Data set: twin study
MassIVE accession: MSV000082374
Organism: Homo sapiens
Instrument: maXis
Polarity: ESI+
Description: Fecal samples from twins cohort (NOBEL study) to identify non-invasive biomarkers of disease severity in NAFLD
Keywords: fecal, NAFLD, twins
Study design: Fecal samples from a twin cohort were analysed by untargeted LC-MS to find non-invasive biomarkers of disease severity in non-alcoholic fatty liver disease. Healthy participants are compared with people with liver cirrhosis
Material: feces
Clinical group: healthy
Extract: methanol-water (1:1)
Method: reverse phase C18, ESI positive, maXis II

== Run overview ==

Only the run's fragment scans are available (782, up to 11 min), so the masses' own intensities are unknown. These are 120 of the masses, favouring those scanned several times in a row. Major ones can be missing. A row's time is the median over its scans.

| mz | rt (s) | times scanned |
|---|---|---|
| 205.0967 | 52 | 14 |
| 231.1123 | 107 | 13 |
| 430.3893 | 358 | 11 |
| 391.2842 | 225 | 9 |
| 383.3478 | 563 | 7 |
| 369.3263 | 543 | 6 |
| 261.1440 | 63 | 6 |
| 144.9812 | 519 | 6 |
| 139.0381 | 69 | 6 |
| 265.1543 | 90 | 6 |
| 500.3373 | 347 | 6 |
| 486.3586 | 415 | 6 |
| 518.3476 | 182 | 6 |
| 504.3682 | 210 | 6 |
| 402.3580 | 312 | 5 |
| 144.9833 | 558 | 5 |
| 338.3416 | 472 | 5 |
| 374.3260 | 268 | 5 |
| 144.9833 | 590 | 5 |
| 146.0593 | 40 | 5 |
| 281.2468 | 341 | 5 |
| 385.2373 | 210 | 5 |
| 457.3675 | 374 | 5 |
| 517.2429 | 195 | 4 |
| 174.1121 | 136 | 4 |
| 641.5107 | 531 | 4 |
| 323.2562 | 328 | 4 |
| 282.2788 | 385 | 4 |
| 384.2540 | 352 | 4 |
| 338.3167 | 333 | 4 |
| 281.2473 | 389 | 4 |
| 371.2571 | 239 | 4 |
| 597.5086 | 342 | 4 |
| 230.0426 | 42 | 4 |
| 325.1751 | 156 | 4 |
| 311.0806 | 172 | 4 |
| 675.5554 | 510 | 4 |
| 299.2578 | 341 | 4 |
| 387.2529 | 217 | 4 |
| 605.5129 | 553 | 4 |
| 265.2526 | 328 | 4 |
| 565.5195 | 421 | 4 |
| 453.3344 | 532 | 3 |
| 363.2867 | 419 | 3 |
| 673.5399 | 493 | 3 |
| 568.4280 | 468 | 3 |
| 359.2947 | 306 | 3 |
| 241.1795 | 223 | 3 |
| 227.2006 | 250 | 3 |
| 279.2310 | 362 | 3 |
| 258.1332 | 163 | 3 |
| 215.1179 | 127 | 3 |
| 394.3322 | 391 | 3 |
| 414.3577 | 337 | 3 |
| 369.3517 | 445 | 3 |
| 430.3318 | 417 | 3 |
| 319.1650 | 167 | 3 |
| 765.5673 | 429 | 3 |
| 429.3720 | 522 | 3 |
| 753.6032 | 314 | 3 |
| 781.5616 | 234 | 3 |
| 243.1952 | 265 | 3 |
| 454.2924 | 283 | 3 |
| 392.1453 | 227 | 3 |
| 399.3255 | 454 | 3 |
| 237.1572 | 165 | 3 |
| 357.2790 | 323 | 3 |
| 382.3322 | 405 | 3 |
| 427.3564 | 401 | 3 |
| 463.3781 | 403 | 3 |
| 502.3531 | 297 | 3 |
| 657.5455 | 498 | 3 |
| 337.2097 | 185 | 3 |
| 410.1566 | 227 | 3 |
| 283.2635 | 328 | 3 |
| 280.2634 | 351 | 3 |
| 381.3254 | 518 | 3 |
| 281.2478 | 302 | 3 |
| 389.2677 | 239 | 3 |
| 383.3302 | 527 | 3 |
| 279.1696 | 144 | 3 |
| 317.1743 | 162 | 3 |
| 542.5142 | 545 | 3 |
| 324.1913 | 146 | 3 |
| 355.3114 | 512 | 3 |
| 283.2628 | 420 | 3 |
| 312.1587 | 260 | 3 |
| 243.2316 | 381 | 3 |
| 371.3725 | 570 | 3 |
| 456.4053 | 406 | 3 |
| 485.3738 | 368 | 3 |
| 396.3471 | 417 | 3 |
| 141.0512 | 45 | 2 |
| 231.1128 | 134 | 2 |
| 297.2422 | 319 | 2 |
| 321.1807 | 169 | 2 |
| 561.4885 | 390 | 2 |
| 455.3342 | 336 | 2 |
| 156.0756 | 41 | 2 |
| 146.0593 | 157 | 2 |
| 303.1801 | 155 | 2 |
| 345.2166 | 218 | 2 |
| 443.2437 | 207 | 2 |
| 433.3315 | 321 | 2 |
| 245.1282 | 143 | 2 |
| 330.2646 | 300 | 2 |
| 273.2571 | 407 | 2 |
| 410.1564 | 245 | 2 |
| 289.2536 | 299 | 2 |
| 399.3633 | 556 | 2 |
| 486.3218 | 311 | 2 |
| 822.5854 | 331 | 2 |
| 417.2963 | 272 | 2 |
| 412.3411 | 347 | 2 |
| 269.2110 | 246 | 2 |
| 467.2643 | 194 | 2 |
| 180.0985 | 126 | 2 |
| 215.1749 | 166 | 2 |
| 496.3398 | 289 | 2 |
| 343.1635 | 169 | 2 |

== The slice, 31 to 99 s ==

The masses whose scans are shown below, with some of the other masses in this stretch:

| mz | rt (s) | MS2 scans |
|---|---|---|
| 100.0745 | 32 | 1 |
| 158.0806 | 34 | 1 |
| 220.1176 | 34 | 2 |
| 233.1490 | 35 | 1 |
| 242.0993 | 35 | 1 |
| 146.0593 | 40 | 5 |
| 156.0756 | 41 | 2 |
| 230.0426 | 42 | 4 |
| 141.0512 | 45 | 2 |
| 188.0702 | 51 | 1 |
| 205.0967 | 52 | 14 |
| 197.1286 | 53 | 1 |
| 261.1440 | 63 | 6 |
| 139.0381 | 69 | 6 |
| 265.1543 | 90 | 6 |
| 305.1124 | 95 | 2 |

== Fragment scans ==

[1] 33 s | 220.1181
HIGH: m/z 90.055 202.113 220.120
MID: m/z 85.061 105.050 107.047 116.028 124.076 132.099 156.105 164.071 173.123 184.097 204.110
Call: Neutral losses: 2 H2O to 184.097. Fragments with one fitting formula: 90.055 C3H8NO2+.

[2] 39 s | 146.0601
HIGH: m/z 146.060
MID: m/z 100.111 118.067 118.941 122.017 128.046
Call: Tentative composition C9H8NO+.

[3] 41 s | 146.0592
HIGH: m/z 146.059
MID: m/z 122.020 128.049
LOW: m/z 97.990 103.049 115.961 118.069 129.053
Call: The ion is C9H8NO+. A better scan would help confirm this.
Peak assignments: 128.049 C9H6N+; 146.059 precursor

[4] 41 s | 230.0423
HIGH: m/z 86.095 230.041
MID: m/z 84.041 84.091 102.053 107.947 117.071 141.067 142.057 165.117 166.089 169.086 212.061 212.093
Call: Tentative composition C10H9NNaO4+. This ion alone may not settle the call. Much of the strong signal is not assigned to this ion.

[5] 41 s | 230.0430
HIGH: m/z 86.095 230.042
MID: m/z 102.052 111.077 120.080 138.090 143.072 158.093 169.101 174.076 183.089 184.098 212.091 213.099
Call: Tentative composition C10H9NNaO4+. This ion alone may not settle the call.

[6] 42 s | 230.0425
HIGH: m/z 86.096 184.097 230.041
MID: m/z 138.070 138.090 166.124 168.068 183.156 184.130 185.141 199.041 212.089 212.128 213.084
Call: Tentative composition C10H9NNaO4+. This ion alone may not settle the call. Much of the strong signal is not assigned to this ion.

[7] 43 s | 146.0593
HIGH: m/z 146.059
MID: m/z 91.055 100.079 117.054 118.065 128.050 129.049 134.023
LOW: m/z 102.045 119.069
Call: The ion is C9H8NO+. A better scan would help confirm this.

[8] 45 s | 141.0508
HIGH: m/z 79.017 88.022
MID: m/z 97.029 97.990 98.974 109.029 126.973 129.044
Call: No annotation.

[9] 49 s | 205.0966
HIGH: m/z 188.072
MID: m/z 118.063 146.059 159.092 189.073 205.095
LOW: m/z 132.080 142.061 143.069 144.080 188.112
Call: The ion is C11H13N2O2+. A better scan would help confirm this.

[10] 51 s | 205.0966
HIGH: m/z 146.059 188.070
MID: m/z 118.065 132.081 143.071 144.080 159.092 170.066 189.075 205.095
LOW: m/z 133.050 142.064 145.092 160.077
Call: Likely Tryptophan, NC(Cc1c[nH]c2ccccc12)C(=O)O (C11H12N2O2, [M+H]+). Class: Indoles and derivatives. A better scan would help confirm this.
Peak assignments: 118.065 C8H8N+ (*c1c[nH]c2ccccc12); 132.081 C9H10N+ (*Cc1c[nH]c2ccccc12); 142.064 C10H8N+; 144.080 C10H10N+; 146.059 C9H8NO+; 188.070 C11H10NO2+; 205.095 precursor
Candidates for C11H12N2O2 [M+H]+, with the chance of each: Tryptophan, NC(Cc1c[nH]c2ccccc12)C(=O)O 0.87; not listed 0.13

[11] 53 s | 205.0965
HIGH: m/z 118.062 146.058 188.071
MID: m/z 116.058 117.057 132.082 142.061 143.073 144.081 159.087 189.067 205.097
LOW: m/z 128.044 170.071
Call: Likely Tryptophan, NC(Cc1c[nH]c2ccccc12)C(=O)O (C11H12N2O2, [M+H]+). A better scan would help confirm this.
Peak assignments: 188.071 C11H10NO2+; 205.097 precursor
Candidates for C11H12N2O2 [M+H]+, with the chance of each: Tryptophan, NC(Cc1c[nH]c2ccccc12)C(=O)O 0.87; not listed 0.13

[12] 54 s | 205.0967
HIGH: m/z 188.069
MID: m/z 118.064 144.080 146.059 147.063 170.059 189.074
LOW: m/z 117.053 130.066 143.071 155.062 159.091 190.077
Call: Likely Tryptophan, NC(Cc1c[nH]c2ccccc12)C(=O)O (C11H12N2O2, [M+H]+). Class: Indoles and derivatives. A better scan would help confirm this.
Peak assignments: 130.066 C9H8N+ indolylmethyl (quinolinium); 144.080 C10H10N+; 146.059 C9H8NO+; 159.091 C10H11N2+ tryptophan immonium; 170.059 C11H8NO+; 188.069 C11H10NO2+
Candidates for C11H12N2O2 [M+H]+, with the chance of each: Tryptophan, NC(Cc1c[nH]c2ccccc12)C(=O)O 0.87; not listed 0.13

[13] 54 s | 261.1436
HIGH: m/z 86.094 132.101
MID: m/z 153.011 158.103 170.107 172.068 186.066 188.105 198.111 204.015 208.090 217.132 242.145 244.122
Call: Neutral losses: C5H7NO3 to 132.101.

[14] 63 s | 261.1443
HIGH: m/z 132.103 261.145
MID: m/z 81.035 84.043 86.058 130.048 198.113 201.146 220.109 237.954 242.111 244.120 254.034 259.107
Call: Tentative composition C11H21N2O5+.

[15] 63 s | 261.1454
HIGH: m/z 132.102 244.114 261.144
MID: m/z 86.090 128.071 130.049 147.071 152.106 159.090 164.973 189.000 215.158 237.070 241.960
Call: The ion is C11H21N2O5+. A better scan would help confirm this.

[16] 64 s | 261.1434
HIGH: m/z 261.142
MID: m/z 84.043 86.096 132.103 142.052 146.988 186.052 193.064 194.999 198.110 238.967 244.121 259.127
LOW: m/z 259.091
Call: Tentative composition C11H21N2O5+.

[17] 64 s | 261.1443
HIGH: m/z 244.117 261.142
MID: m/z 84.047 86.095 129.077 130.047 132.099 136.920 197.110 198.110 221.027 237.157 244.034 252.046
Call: Tentatively gamma-Glutamylleucine, CC(C)CC(NC(=O)CCC(N)C(=O)O)C(=O)O or a related isomer (C11H20N2O5, [M+H]+).

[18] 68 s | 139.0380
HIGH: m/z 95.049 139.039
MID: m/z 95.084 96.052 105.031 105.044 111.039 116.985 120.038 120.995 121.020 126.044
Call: C7H7O3+; most likely C7H6O3 as [M+H]+. No structure assigned. A better scan would help confirm this.
Peak assignments: 95.049 C6H7O+; 139.039 precursor
Candidates for C7H6O3 [M+H]+, with the chance of each: 3-hydroxybenzoic acid, O=C(O)c1cccc(O)c1 0.24; 4-Hydroxybenzoic acid, O=C(O)c1ccc(O)cc1 0.05; 1,3-dioxaspiro[3.5]nona-6,7-dien-2-one, O=C1OC2(CC=C=CC2)O1 0.04; not listed 0.67

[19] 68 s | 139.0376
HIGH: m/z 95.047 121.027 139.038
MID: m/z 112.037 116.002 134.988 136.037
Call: Neutral losses: H2O to 121.027, CO2 to 95.047.

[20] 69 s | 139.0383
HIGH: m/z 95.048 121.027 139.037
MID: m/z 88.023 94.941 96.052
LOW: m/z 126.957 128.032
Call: C7H7O3+; most likely C7H6O3 as [M+H]+. No structure assigned.
Peak assignments: 95.048 C6H7O+; 121.027 C7H5O2+; 139.037 precursor

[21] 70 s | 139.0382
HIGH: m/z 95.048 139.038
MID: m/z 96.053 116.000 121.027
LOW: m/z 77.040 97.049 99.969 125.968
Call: Likely 4-Hydroxybenzoic acid, O=C(O)c1ccc(O)cc1 (C7H6O3, [M+H]+). A better scan would help confirm this.
Peak assignments: 95.048 C6H7O+; 121.027 C7H5O2+; 139.038 precursor
Candidates for C7H6O3 [M+H]+, with the chance of each: 4-Hydroxybenzoic acid, O=C(O)c1ccc(O)cc1 0.74; 3-hydroxybenzoic acid, O=C(O)c1cccc(O)c1 0.07; not listed 0.19

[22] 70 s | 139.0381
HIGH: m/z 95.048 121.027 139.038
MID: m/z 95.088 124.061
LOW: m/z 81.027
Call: C7H7O3+; most likely C7H6O3 as [M+H]+. No structure assigned. A better scan would help confirm this.
Peak assignments: 95.048 C6H7O+; 139.038 precursor

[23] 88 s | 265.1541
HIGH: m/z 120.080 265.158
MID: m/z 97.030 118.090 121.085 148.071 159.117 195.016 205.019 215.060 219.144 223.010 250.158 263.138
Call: C14H21N2O3+; most likely C14H20N2O3 as [M+H]+. No structure assigned. A better scan would help confirm this.
Peak assignments: 120.080 C8H10N+; 159.117 C12H15+

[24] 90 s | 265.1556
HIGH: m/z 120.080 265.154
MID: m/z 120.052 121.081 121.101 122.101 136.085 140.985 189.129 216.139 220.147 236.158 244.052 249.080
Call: C14H21N2O3+; most likely C14H20N2O3 as [M+H]+. No structure assigned. A better scan would help confirm this.
Peak assignments: 120.080 C8H10N+; 121.101 C9H13+; 265.154 precursor

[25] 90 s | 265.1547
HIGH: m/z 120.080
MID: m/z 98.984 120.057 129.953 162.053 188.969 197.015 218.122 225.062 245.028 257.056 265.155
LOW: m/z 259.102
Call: Tentative composition C14H21N2O3+.
Peak assignments: 120.057 C8H8O+•; 120.080 C8H10N+; 265.155 precursor

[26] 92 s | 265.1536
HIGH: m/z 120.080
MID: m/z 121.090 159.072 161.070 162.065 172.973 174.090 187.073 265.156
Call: C14H21N2O3+; most likely C14H20N2O3 as [M+H]+. No structure assigned. A better scan would help confirm this.
Peak assignments: 120.080 C8H10N+; 161.070 C9H9N2O+; 265.156 precursor

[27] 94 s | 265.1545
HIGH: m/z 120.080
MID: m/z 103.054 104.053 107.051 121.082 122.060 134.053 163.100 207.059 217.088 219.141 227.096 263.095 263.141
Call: C14H21N2O3+; most likely C14H20N2O3 as [M+H]+. No structure assigned.
Peak assignments: 103.054 C8H7+; 120.080 C8H10N+; 122.060 C7H8NO+
Candidates for C14H20N2O3 [M+H]+, with the chance of each: Phenylalanylvaline, CC(C)C(NC(=O)C(N)Cc1ccccc1)C(=O)O 0.21; not listed 0.79

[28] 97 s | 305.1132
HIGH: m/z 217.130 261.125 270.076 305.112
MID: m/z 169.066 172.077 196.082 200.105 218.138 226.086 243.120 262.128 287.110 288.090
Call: Tentative composition C15H17N2O5+. A better scan would help confirm this.

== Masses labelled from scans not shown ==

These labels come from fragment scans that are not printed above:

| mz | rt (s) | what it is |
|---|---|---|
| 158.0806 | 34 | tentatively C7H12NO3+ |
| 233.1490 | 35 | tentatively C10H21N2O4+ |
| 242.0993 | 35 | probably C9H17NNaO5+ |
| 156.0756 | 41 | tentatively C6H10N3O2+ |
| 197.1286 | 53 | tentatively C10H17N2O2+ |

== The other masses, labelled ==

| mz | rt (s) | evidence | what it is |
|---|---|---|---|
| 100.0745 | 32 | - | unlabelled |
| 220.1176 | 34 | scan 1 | unlabelled |
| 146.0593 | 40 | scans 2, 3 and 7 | tentatively C9H8NO+ |
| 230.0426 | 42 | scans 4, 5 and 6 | tentatively C10H9NNaO4+ (the spectrum may be mixed) |
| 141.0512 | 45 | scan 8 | unlabelled |
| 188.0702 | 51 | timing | probably [M+H-NH3]+ of the molecule that gives 205.0967 (likely Tryptophan) |
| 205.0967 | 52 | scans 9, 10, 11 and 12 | likely Tryptophan, C11H12N2O2 [M+H]+ |
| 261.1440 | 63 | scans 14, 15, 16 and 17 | tentatively gamma-Glutamylleucine or an isomer, C11H20N2O5 [M+H]+ |
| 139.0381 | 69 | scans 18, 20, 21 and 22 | likely 4-Hydroxybenzoic acid, C7H6O3 [M+H]+ |
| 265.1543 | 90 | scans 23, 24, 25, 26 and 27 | probably C14H20N2O3 [M+H]+ |
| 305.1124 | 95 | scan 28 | tentatively C15H17N2O5+ |

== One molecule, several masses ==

- At 52 s, 2 masses probably come from one molecule, likely Tryptophan (C11H12N2O2): 205.0967 [M+H]+ and 188.0702 [M+H-NH3]+.